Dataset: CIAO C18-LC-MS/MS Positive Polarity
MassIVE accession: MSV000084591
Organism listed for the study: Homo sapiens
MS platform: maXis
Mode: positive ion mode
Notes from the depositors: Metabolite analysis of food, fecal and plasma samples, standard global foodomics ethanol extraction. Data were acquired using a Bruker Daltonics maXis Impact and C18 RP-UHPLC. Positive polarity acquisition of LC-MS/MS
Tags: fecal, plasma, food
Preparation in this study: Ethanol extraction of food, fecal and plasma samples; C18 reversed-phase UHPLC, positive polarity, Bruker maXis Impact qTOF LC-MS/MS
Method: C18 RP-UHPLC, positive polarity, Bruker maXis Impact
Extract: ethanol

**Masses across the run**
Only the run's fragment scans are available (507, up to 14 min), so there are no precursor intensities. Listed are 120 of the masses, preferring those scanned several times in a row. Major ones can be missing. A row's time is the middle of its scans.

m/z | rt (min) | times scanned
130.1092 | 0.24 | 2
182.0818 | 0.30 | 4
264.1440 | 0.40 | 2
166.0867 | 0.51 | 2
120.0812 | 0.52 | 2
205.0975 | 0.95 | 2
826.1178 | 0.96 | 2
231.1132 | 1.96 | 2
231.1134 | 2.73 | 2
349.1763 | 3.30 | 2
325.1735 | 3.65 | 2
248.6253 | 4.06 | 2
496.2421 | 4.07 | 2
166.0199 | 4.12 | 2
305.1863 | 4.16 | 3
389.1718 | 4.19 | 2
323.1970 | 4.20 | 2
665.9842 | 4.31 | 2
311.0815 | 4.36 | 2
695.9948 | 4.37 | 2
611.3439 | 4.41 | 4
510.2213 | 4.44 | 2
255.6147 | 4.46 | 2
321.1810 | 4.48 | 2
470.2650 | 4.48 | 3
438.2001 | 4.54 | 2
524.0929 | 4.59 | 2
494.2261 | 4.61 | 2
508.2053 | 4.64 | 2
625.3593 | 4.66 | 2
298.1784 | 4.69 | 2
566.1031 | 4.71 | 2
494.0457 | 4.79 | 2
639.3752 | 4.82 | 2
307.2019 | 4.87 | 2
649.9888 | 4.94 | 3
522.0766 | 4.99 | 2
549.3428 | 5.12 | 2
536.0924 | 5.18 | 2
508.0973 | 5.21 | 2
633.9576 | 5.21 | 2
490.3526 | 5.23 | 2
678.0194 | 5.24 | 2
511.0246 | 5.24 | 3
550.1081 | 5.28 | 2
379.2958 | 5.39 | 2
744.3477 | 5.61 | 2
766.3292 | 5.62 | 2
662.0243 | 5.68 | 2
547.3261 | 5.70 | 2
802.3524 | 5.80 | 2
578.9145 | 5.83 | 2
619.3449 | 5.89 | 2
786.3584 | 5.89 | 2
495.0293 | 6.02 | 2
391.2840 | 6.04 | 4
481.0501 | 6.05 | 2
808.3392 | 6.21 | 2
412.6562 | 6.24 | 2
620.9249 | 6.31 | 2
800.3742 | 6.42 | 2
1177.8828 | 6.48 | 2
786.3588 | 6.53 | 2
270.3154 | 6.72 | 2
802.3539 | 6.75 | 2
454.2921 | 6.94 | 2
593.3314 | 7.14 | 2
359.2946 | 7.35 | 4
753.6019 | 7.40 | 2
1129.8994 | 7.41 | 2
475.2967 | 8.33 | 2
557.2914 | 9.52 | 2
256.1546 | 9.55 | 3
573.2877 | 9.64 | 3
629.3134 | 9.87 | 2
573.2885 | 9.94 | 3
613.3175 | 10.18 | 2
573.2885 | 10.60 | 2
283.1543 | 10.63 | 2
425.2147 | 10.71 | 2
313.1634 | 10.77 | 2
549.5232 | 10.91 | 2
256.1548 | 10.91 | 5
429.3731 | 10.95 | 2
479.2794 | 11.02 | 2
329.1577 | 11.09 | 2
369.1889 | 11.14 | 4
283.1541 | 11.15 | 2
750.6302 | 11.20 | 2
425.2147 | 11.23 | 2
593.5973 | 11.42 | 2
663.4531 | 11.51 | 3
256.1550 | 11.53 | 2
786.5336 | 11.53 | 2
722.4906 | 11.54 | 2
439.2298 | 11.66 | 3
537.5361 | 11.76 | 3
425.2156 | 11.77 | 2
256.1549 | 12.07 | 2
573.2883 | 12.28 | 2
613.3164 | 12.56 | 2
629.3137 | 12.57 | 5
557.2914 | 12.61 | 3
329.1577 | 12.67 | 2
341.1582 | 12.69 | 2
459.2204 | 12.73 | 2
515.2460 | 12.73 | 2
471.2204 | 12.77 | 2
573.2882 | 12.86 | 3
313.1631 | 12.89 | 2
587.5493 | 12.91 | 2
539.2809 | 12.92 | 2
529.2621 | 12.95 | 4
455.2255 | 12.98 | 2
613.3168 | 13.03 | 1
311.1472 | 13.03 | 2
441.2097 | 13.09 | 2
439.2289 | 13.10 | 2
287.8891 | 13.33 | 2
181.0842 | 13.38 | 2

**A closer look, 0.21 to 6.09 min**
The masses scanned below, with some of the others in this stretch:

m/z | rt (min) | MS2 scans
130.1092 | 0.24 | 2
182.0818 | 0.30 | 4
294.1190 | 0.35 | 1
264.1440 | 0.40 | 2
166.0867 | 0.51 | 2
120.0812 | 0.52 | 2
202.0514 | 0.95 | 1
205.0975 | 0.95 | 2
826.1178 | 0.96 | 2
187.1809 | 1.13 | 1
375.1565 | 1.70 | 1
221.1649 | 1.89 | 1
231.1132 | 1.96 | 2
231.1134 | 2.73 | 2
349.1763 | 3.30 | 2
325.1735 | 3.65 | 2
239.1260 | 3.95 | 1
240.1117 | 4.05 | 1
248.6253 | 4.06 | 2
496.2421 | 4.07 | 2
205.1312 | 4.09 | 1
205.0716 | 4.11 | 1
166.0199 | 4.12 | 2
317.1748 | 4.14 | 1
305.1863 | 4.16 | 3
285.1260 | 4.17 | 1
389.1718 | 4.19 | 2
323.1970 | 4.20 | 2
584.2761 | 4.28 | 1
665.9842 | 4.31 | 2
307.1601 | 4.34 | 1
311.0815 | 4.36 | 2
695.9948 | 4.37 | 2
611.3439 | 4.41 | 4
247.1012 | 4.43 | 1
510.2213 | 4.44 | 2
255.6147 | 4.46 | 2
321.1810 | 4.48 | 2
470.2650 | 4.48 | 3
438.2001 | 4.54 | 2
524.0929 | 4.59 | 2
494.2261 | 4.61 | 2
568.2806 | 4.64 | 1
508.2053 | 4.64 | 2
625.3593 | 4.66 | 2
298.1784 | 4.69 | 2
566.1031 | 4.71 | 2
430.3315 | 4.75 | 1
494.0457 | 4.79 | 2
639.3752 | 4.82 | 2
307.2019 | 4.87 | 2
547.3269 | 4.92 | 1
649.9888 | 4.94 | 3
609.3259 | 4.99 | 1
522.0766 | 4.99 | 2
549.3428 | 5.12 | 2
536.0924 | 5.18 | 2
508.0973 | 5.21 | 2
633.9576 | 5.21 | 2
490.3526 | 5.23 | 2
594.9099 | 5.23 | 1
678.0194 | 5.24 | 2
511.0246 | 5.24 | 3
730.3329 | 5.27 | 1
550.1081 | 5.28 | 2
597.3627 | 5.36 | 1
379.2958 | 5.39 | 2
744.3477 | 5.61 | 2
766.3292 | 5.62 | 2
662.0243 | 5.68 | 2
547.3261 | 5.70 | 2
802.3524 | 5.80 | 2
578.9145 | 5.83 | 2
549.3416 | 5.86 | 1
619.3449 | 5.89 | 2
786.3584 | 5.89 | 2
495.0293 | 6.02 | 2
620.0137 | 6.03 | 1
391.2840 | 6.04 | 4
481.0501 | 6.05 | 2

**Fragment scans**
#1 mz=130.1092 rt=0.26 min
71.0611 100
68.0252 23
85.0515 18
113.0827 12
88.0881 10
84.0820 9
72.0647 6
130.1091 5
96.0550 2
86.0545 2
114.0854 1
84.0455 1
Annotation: Ion C4H12N5+, likely [M+H]+ of C4H11N5; structure open. Confidence 1.00. Likely class: Organonitrogen compounds.
Peaks:
130.1091: C4H12N5+ (precursor)
113.0827: C4H9N4+ (NH3 lost)
88.0881: C3H10N3+ (CH2N2 lost)
71.0611: C3H7N2+ (CH5N3 lost)

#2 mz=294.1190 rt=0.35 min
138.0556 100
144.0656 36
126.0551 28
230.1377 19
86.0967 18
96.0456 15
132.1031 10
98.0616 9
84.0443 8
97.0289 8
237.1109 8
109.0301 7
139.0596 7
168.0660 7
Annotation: Ion C11H20NO8+, likely [M+H]+ of C11H19NO8; structure open. Confidence 0.97. Likely class: Organooxygen compounds.
Peaks:
168.0660: C8H10NO3+
144.0656: C6H10NO3+ (C5H10O5 lost)
138.0556: C7H8NO2+
132.1031: C6H14NO2+ (C5H6O6 lost)
126.0551: C6H8NO2+ (C5H12O6 lost)
98.0616: C5H8NO+ (C6H12O7 lost)
97.0289: C5H5O2+ (C6H15NO6 lost)
96.0456: C5H6NO+ (C6H14O7 lost)
86.0967: C5H12N+
84.0443: C4H6NO+
Possible structures for C11H19NO8 [M+H]+ (probability):
N-Acetylmuramic Acid, CC(=O)NC1C(O)OC(CO)C(O)C1OC(C)C(=O)O (0.49)
none of these (0.51)

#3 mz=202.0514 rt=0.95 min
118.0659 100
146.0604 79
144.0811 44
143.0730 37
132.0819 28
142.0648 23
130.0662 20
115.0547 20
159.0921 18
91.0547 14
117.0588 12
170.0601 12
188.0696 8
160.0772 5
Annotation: Small ions: 130.0662 C9H8N+, 115.0547 C9H7+, 91.0547 C7H7+. Possible markers: 130.0662 (indole methylene).

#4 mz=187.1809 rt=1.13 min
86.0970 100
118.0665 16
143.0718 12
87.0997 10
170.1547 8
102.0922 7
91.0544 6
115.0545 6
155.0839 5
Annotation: Ion C10H23N2O+, likely [M+H]+ of C10H22N2O; structure open. Confidence 0.98.
Peaks:
170.1547: C10H20NO+ (NH3 lost)
102.0922: C5H12NO+ (C5H11N lost)
91.0544: C7H7+
86.0970: C5H12N+ (C5H11NO lost)

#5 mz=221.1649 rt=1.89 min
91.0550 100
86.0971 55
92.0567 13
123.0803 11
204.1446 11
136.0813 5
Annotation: Ion C13H21N2O+, likely [M+H]+ of C13H20N2O; structure open. Confidence 0.99. Likely class: Benzene and substituted derivatives.
Peaks:
91.0550: C7H7+ (C6H14N2O lost)
86.0971: C5H12N+ (C8H9NO lost)
Possible structures for C13H20N2O [M+H]+ (probability):
N-(5-aminopentyl)-2-phenylacetamide, NCCCCCNC(=O)Cc1ccccc1 (in silico) (0.22)
none of these (0.78)

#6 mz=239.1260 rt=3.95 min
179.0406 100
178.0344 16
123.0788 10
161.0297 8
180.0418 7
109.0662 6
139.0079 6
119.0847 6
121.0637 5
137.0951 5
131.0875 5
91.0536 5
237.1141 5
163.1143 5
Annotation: Tentative composition C13H19O4+. This spectrum alone may not be enough to confirm it. Much of the strong signal is not assigned to this ion.

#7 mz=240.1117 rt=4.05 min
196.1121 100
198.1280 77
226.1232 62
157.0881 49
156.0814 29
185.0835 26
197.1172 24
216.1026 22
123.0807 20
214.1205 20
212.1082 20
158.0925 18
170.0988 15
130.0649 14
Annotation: Probably not a sample metabolite as such: calcium adduct ion, CaC8H21N2O2Na+. Confidence 0.56.

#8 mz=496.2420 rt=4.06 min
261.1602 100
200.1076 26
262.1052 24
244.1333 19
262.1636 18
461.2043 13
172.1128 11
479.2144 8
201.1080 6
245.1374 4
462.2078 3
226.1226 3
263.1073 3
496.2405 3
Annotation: C25H32F3N3O4, seen as [M+H]+. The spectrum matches Silodosin, CC(Cc1cc2c(c(C(N)=O)c1)N(CCCO)CC2)NCCOc1ccccc1OCC(F)(F)F (MSI level 2).
Peaks:
496.2405: C25H33F3N3O4+ (precursor)
479.2144: C25H30F3N2O4+ (NH3 lost)
461.2043: C25H28F3N2O3+ (H2O + NH3 lost)

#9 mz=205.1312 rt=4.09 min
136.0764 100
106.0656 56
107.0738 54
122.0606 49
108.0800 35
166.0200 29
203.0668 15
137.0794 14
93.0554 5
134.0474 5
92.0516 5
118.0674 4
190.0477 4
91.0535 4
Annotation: Not annotated.

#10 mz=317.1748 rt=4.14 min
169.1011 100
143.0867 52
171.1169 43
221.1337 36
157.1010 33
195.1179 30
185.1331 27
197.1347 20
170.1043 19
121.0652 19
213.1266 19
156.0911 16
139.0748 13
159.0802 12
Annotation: The ion is C19H25O4+. Confidence 0.99.
Peaks:
221.1337: C17H17+
213.1266: C15H17O+ (C4H8O3 lost)
195.1179: C15H15+ (C4H10O4 lost)
185.1331: C14H17+ (C5H8O4 lost)
171.1169: C13H15+ (C6H10O4 lost)
169.1011: C13H13+ (C6H12O4 lost)
159.0802: C11H11O+ (C8H14O3 lost)
157.1010: C12H13+ (C7H12O4 lost)
143.0867: C11H11+ (C8H14O4 lost)
139.0748: C8H11O2+ (C11H14O2 lost)
121.0652: C8H9O+ (C11H16O3 lost)
Possible structures (probability):
Cc1ccc2c(c1)C=CC(CO)C2CCC1CC(O)CC(=O)O1 as [M+H]+ (0.07)
CC1C=Cc2cc(CO)ccc2C1CCC(O)CC(O)CC(=O)O as [M+H-H2O]+ (0.04)
none of these (0.89)

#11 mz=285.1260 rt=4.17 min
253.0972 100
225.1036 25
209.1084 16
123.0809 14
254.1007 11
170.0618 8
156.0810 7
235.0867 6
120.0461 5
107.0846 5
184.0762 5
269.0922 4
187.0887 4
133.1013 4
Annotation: Probably not a sample metabolite as such: calcium adduct ion, CaC12H23NO4+. Confidence 0.53.

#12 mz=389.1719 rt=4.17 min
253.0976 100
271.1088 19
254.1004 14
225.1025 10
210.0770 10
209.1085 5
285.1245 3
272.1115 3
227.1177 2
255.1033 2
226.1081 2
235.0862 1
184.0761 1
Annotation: Ion C20H25N2O6+, likely [M+H]+ of C20H24N2O6; structure open. Confidence 0.98. Likely class: Benzene and substituted derivatives.
Peaks:
271.1088: C15H15N2O3+ (C5H10O3 lost)
253.0976: C15H13N2O2+ (C5H12O4 lost)
225.1025: C14H13N2O+ (C6H12O5 lost)
210.0770: C10H12NO4+ (C10H13NO2 lost)
209.1085: C14H13N2+ (C6H12O6 lost)
Possible structures for C20H24N2O6 [M+H]+ (probability):
Nisoldipine, COC(=O)C1=C(C)NC(C)=C(C(=O)OCC(C)C)C1c1ccccc1[N+](=O)[O-] (0.10)
COC(=O)C1=C(C)N(C)C(C)=C(C(=O)OC(C)C)C1c1ccccc1[N+](=O)[O-] (0.08)
none of these (0.82)

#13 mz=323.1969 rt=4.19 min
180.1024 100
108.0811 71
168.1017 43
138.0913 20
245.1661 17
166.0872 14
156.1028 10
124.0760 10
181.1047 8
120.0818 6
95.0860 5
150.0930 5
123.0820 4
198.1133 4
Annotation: Tentative composition C17H27N2O4+. Confidence 0.64.
Peaks:
245.1661: C15H21N2O+ (C2H6O3 lost)
180.1024: C10H14NO2+ (C7H13NO2 lost)
168.1017: C9H14NO2+ (C8H13NO2 lost)
166.0872: C9H12NO2+ (C8H15NO2 lost)
156.1028: C8H14NO2+ (C9H13NO2 lost)
138.0913: C8H12NO+ (C9H15NO3 lost)
124.0760: C7H10NO+ (C10H17NO3 lost)
120.0818: C8H10N+
108.0811: C7H10N+
95.0860: C7H11+

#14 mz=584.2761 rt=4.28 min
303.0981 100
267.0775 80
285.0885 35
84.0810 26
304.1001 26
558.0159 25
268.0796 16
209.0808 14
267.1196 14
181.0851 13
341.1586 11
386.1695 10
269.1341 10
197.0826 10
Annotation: Small ions: 84.0810 C5H10N+. Possible markers: 84.0810 (lysine or pipecolate immonium).

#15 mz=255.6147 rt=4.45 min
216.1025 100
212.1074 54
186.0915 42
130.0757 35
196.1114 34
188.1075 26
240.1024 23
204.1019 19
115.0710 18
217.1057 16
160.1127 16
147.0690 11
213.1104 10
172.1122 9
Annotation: Not annotated.

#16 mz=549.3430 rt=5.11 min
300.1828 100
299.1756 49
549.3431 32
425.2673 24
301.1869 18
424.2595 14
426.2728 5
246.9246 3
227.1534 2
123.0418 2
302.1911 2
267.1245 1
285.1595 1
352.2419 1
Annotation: Ion C32H45N4O4+, likely [M+H]+ of C32H44N4O4; structure open. Confidence 0.89. Likely class: Tetrapyrroles and derivatives. This scan alone may not settle the call.
Peaks:
549.3431: C32H45N4O4+ (precursor)
425.2673: C27H37O4+ (C5H8N4 lost)
424.2595: C25H34N3O3+ (C7H11NO lost)
299.1756: C18H23N2O2+

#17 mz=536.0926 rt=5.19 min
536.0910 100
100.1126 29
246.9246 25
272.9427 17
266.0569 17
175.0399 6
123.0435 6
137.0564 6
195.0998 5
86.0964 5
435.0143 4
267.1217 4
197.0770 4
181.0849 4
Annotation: Small ions: 100.1126 C6H14N+, 86.0964 C5H12N+. Possible markers: 86.0964 (leucine or isoleucine immonium).

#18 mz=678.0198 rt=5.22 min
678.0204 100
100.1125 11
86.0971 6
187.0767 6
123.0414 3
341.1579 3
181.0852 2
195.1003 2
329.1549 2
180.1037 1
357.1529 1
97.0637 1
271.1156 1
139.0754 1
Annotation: Small ions: 100.1125 C6H14N+, 86.0971 C5H12N+. Possible markers: 86.0971 (leucine or isoleucine immonium).

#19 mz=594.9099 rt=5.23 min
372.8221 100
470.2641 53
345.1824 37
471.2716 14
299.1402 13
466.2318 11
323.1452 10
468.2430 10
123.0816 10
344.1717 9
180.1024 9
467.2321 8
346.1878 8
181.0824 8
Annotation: Not annotated.

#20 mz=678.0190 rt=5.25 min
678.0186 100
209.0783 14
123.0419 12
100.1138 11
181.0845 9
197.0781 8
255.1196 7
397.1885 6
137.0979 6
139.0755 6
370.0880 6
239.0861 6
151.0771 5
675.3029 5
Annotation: Not annotated.

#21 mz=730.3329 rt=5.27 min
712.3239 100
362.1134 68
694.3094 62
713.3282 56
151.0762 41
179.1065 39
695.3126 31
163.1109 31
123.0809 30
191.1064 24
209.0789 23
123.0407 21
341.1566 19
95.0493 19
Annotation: Ion C40H48N3O10+, likely [M+H]+ of C40H47N3O10; structure open. Confidence 0.95. Likely class: Macrolactams.
Peaks:
712.3239: C40H46N3O9+ (H2O lost)
694.3094: C40H44N3O8+ (2 H2O lost)
362.1134: C20H16N3O4+
191.1064: C12H15O2+
179.1065: C11H15O2+
151.0762: C9H11O2+
95.0493: C6H7O+
Possible structures for C40H47N3O10 [M+H]+ (probability):
CC1=CC=CC(C)C(O)C(C)C(O)C(C)C(O)C(C)C(O)C=COC2(C)Oc3c(C)c(O)c4c(O)c(c5c(nc6cc(C)ccn65)c4c3C2=O)NC1=O (in silico) (0.13)
COC1C=COC2(C)Oc3cc(O)c4c(O)c(c5c(nc6cc(C)ccn65)c4c3C2=O)NC(=O)C(C)=CC=CC(C)C(O)C(C)C(O)C(C)C(O)C1C (0.11)
COC1C=COC2(C)Oc3c(C)c(O)c4c(O)c(c5c(nc6ccccn65)c4c3C2=O)NC(=O)C(C)=CC=CC(C)C(O)C(C)C(O)C(C)C(O)C1C (0.07)
none of these (0.69)

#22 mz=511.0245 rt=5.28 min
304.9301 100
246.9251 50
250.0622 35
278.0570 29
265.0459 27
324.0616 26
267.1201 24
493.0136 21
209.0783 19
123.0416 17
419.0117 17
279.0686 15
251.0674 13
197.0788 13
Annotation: Mass differences fit H2O to 493.0136.

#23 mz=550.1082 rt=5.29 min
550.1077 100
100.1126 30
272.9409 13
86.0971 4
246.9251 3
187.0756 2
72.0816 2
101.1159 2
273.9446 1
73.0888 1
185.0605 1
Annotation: Small ions: 100.1126 C6H14N+, 86.0971 C5H12N+, 72.0816 C4H10N+. Candidate ion formulas, none certain: C17H28NO17S+ 0.34.

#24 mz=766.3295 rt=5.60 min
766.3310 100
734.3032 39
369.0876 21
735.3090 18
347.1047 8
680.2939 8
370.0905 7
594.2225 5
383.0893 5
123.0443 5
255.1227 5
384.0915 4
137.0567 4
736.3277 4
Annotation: Tentative composition C41H49N3NaO10+. Confidence 0.67.
Peaks:
766.3310: C41H49N3NaO10+ (precursor)
736.3277: C40H47N3NaO9+ (CH2O lost)
734.3032: C40H45N3NaO9+ (CH4O lost)
Possible structures for C41H49N3O10 [M+Na]+ (probability):
COC1C=COC2(C)Oc3c(C)c(O)c4c(O)c(c5c(nc6cc(C)ccn65)c4c3C2=O)NC(=O)C(C)=CC=CC(C)C(O)C(C)C(O)C(C)C(O)C1C (0.44)
none of these (0.56)

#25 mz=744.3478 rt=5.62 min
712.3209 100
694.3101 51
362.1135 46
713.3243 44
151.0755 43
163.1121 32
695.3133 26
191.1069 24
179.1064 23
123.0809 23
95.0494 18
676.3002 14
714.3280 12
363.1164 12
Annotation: [M+H]+ of C41H49N3O10, probably COC1C=COC2(C)Oc3c(C)c(O)c4c(O)c(c5c(nc6cc(C)ccn65)c4c3C2=O)NC(=O)C(C)=CC=CC(C)C(O)C(C)C(O)C(C)C(O)C1C. Confidence 0.71. Likely class: Macrolactams.
Peaks:
712.3209: C40H46N3O9+ (CH4O lost)
694.3101: C40H44N3O8+
676.3002: C40H42N3O7+
362.1135: C20H16N3O4+
191.1069: C12H15O2+
179.1064: C11H15O2+
163.1121: C11H15O+
151.0755: C9H11O2+
95.0494: C6H7O+
Possible structures for C41H49N3O10 [M+H]+ (probability):
COC1C=COC2(C)Oc3c(C)c(O)c4c(O)c(c5c(nc6cc(C)ccn65)c4c3C2=O)NC(=O)C(C)=CC=CC(C)C(O)C(C)C(O)C(C)C(O)C1C (0.71)
none of these (0.29)

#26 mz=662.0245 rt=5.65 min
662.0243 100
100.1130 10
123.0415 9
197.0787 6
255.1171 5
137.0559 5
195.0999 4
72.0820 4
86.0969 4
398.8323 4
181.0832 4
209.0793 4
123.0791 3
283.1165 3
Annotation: Small ions: 100.1130 C6H14N+, 86.0969 C5H12N+, 72.0820 C4H10N+. Possible markers: 86.0969 (leucine or isoleucine immonium).

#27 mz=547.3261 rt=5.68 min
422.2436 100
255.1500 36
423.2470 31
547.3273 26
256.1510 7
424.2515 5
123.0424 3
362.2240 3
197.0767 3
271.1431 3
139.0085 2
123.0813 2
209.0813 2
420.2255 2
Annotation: Ion C32H43N4O4+, likely [M+H]+ of C32H42N4O4; structure open. Confidence 0.79. Likely class: Tetrapyrroles and derivatives.
Peaks:
547.3273: C32H43N4O4+ (precursor)
422.2436: C25H32N3O3+ (C7H11NO lost)
255.1500: C16H19N2O+

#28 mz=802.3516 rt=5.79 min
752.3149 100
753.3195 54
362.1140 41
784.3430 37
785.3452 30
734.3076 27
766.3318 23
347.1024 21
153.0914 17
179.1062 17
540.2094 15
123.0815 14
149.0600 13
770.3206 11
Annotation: Ion C43H52N3O12+, likely [M+H]+ of C43H51N3O12; structure open. Confidence 0.91. Likely class: Macrolactams. This scan alone may not settle the call.
Peaks:
784.3430: C43H50N3O11+ (H2O lost)
766.3318: C43H48N3O10+ (2 H2O lost)
752.3149: C42H46N3O10+
734.3076: C42H44N3O9+
362.1140: C20H16N3O4+
347.1024: C20H15N2O4+
179.1062: C11H15O2+
153.0914: C9H13O2+
149.0600: C9H9O2+
Possible structures for C43H51N3O12 [M+H]+ (probability):
COC1C=COC2(C)Oc3c(C)c(O)c4c(O)c(c5c(nc6cc(C)ccn65)c4c3C2=O)NC(=O)C(CO)=CC=CC(C)C(O)C(C)C(O)C(C)C(OC(C)=O)C1C (0.06)
COC1C=COC2(C)Oc3c(C)c(O)c4c(O)c(c5c(nc6cc(C)ccn65)c4c3C2=O)NC(=O)C(C)=CC=CC(CO)C(O)C(C)C(O)C(C)C(OC(C)=O)C1C (0.05)
COC1C=COC2(C)Oc3c(C)c(O)c4c(O)c(c5c(nc6cc(C)ccn65)c4c3C2=O)NC(=O)C(C)=CC=CC(C)(O)C(O)C(C)C(O)C(C)C(OC(C)=O)C1C (in silico) (0.03)
none of these (0.86)

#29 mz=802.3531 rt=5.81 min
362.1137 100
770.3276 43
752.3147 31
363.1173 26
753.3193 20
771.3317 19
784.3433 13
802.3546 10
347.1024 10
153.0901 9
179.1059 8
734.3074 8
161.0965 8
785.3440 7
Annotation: Ion C43H52N3O12+, likely [M+H]+ of C43H51N3O12; structure open. Confidence 0.99. Likely class: Macrolactams.
Peaks:
802.3546: C43H52N3O12+ (precursor)
784.3433: C43H50N3O11+ (H2O lost)
770.3276: C42H48N3O11+ (CH4O lost)
752.3147: C42H46N3O10+
734.3074: C42H44N3O9+
362.1137: C20H16N3O4+
347.1024: C20H15N2O4+
161.0965: C11H13O+
Possible structures for C43H51N3O12 [M+H]+ (probability):
COC1C=COC2(C)Oc3c(C)c(O)c4c(O)c(c5c(nc6cc(C)ccn65)c4c3C2=O)NC(=O)C(CO)=CC=CC(C)C(O)C(C)C(O)C(C)C(OC(C)=O)C1C (0.07)
COC1C=COC2(C)Oc3c(C)c(O)c4c(O)c(c5c(nc6cc(C)ccn65)c4c3C2=O)NC(=O)C(C)=CC=CC(CO)C(O)C(C)C(O)C(C)C(OC(C)=O)C1C (0.06)
COC1C=COC2(C)Oc3c(C)c(O)c4c(O)c(c5c(nc6cc(C)ccn65)c4c3C2=O)NC(=O)C(C)=CC=CC(C)(O)C(O)C(C)C(O)C(C)C(OC(C)=O)C1C (in silico) (0.03)
none of these (0.84)

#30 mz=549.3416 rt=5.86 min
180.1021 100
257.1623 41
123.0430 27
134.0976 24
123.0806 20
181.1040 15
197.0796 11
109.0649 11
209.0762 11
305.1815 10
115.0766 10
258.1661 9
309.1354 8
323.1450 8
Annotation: Small ions: 134.0976 C9H12N+, 115.0766 C6H11O2+.

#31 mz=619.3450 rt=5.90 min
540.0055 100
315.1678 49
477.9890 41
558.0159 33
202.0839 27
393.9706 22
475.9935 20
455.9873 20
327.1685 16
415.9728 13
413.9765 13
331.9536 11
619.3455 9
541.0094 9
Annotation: Tentative composition C33H48N4NaO6+. This scan alone may not settle the call. Much of the strong signal is not assigned to this ion.

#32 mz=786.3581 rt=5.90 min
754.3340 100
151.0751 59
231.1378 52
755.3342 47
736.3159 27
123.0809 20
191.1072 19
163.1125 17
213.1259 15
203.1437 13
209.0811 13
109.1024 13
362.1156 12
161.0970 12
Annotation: Ion C43H52N3O11+, likely [M+H]+ of C43H51N3O11; structure open. Confidence 0.96.
Peaks:
754.3340: C42H48N3O10+ (CH4O lost)
231.1378: C15H19O2+
203.1437: C14H19O+
191.1072: C12H15O2+
163.1125: C11H15O+
161.0970: C11H13O+
151.0751: C9H11O2+
109.1024: C8H13+

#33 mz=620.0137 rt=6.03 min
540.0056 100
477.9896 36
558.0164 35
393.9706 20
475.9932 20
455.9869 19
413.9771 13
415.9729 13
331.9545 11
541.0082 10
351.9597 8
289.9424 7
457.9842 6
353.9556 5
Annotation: Reads as inorganic or metal-containing ion. Confidence 0.80.

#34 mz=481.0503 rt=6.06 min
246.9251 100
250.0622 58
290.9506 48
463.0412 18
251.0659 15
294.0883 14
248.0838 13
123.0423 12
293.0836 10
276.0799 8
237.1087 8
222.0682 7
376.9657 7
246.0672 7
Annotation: Mass differences fit H2O to 463.0412. Candidate ion formulas, none certain: C12H20N4NaO11P2+ 0.55. Top candidate: [M+Na]+ of C12H20N4O11P2. Under C12H20N4NaO11P2+: assigned ions: 463.0412 C12H18N4NaO10P2+, 376.9657 C7H8N4NaO9P2+.

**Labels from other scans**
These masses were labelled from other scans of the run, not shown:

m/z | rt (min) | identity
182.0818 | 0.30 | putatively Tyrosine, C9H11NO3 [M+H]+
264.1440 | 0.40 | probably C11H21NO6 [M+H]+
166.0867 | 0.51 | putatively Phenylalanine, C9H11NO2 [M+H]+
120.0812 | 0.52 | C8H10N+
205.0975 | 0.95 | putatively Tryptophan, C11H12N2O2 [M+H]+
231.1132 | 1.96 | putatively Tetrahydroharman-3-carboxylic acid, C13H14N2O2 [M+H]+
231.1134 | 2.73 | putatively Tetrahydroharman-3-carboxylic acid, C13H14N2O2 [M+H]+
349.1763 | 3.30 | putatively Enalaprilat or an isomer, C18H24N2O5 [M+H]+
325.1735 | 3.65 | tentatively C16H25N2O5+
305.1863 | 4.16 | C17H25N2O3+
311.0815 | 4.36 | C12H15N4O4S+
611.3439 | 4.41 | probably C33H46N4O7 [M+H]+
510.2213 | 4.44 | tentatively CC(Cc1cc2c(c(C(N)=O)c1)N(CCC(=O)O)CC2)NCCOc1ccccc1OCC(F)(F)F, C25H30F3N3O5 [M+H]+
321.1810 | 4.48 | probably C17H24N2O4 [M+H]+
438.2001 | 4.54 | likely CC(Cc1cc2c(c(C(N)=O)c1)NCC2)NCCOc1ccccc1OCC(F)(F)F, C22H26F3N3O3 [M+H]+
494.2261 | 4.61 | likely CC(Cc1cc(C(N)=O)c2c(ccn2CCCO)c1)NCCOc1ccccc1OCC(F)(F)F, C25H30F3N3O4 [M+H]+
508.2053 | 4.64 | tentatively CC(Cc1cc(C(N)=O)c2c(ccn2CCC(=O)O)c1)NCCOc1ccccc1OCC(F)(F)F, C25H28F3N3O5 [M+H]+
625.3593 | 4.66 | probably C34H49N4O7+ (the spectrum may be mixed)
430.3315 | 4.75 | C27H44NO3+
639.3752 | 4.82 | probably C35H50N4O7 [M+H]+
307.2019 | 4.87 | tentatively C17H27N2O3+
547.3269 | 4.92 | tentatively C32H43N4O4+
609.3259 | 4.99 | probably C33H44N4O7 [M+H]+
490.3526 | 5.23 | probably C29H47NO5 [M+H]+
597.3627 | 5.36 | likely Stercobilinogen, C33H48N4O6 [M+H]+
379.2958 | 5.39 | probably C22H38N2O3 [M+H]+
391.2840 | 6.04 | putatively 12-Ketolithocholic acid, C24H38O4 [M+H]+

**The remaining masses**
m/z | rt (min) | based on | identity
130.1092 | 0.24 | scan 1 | probably C4H11N5 [M+H]+
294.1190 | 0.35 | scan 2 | probably C11H19NO8 [M+H]+
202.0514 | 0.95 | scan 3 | unassigned
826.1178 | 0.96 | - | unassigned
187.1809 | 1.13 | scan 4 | probably C10H22N2O [M+H]+
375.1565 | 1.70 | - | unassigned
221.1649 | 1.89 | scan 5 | probably C13H20N2O [M+H]+
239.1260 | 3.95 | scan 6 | tentatively C13H19O4+ (the spectrum may be mixed)
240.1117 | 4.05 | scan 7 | probably a calcium adduct ion
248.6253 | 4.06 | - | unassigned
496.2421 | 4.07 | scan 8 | putatively Silodosin, C25H32F3N3O4 [M+H]+
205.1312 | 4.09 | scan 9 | unassigned
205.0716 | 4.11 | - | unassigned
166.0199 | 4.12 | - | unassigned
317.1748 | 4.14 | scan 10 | C19H25O4+
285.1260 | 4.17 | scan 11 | probably a calcium adduct ion
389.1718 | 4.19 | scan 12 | probably C20H24N2O6 [M+H]+
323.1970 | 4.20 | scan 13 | tentatively C17H27N2O4+
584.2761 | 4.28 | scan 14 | unassigned
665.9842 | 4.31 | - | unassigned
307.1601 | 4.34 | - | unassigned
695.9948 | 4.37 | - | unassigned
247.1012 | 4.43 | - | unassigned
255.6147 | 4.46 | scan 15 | unassigned
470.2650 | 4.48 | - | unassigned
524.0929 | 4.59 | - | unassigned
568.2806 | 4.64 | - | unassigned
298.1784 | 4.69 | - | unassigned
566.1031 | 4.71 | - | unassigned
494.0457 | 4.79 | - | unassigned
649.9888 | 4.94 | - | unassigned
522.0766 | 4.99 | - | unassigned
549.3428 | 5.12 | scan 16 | probably C32H44N4O4 [M+H]+
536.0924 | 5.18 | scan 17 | unassigned
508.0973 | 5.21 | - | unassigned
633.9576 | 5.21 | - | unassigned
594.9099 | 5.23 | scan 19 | unassigned
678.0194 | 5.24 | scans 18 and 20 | unassigned
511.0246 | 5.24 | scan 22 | unassigned
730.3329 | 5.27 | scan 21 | probably C40H47N3O10 [M+H]+
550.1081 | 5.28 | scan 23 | unassigned
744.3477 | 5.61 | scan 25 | likely COC1C=COC2(C)Oc3c(C)c(O)c4c(O)c(c5c(nc6cc(C)ccn65)c4c3C2=O)NC(=O)C(C)=CC=CC(C)C(O)C(C)C(O)C(C)C(O)C1C, C41H49N3O10 [M+H]+
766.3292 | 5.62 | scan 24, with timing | probably [M+Na]+ of the molecule that gives 744.3477 (C41H49N3O10)
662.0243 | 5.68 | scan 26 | unassigned
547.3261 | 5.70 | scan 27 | probably C32H42N4O4 [M+H]+
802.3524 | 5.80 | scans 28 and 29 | probably C43H51N3O12 [M+H]+
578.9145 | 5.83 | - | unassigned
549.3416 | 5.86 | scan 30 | unassigned
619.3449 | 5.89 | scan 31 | tentatively C33H48N4NaO6+ (the spectrum may be mixed)
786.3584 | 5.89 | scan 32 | probably C43H51N3O11 [M+H]+
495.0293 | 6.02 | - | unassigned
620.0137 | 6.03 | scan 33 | probably an inorganic or metal-containing ion
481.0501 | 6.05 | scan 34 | unassigned

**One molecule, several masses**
- At 5.61 min, 2 masses probably come from one molecule, likely COC1C=COC2(C)Oc3c(C)c(O)c4c(O)c(c5c(nc6cc(C)ccn65)c4c3C2=O)NC(=O)C(C)=CC=CC(C)C(O)C(C)C(O)C(C)C(O)C1C (C41H49N3O10): 744.3477 [M+H]+ and 766.3292 [M+Na]+.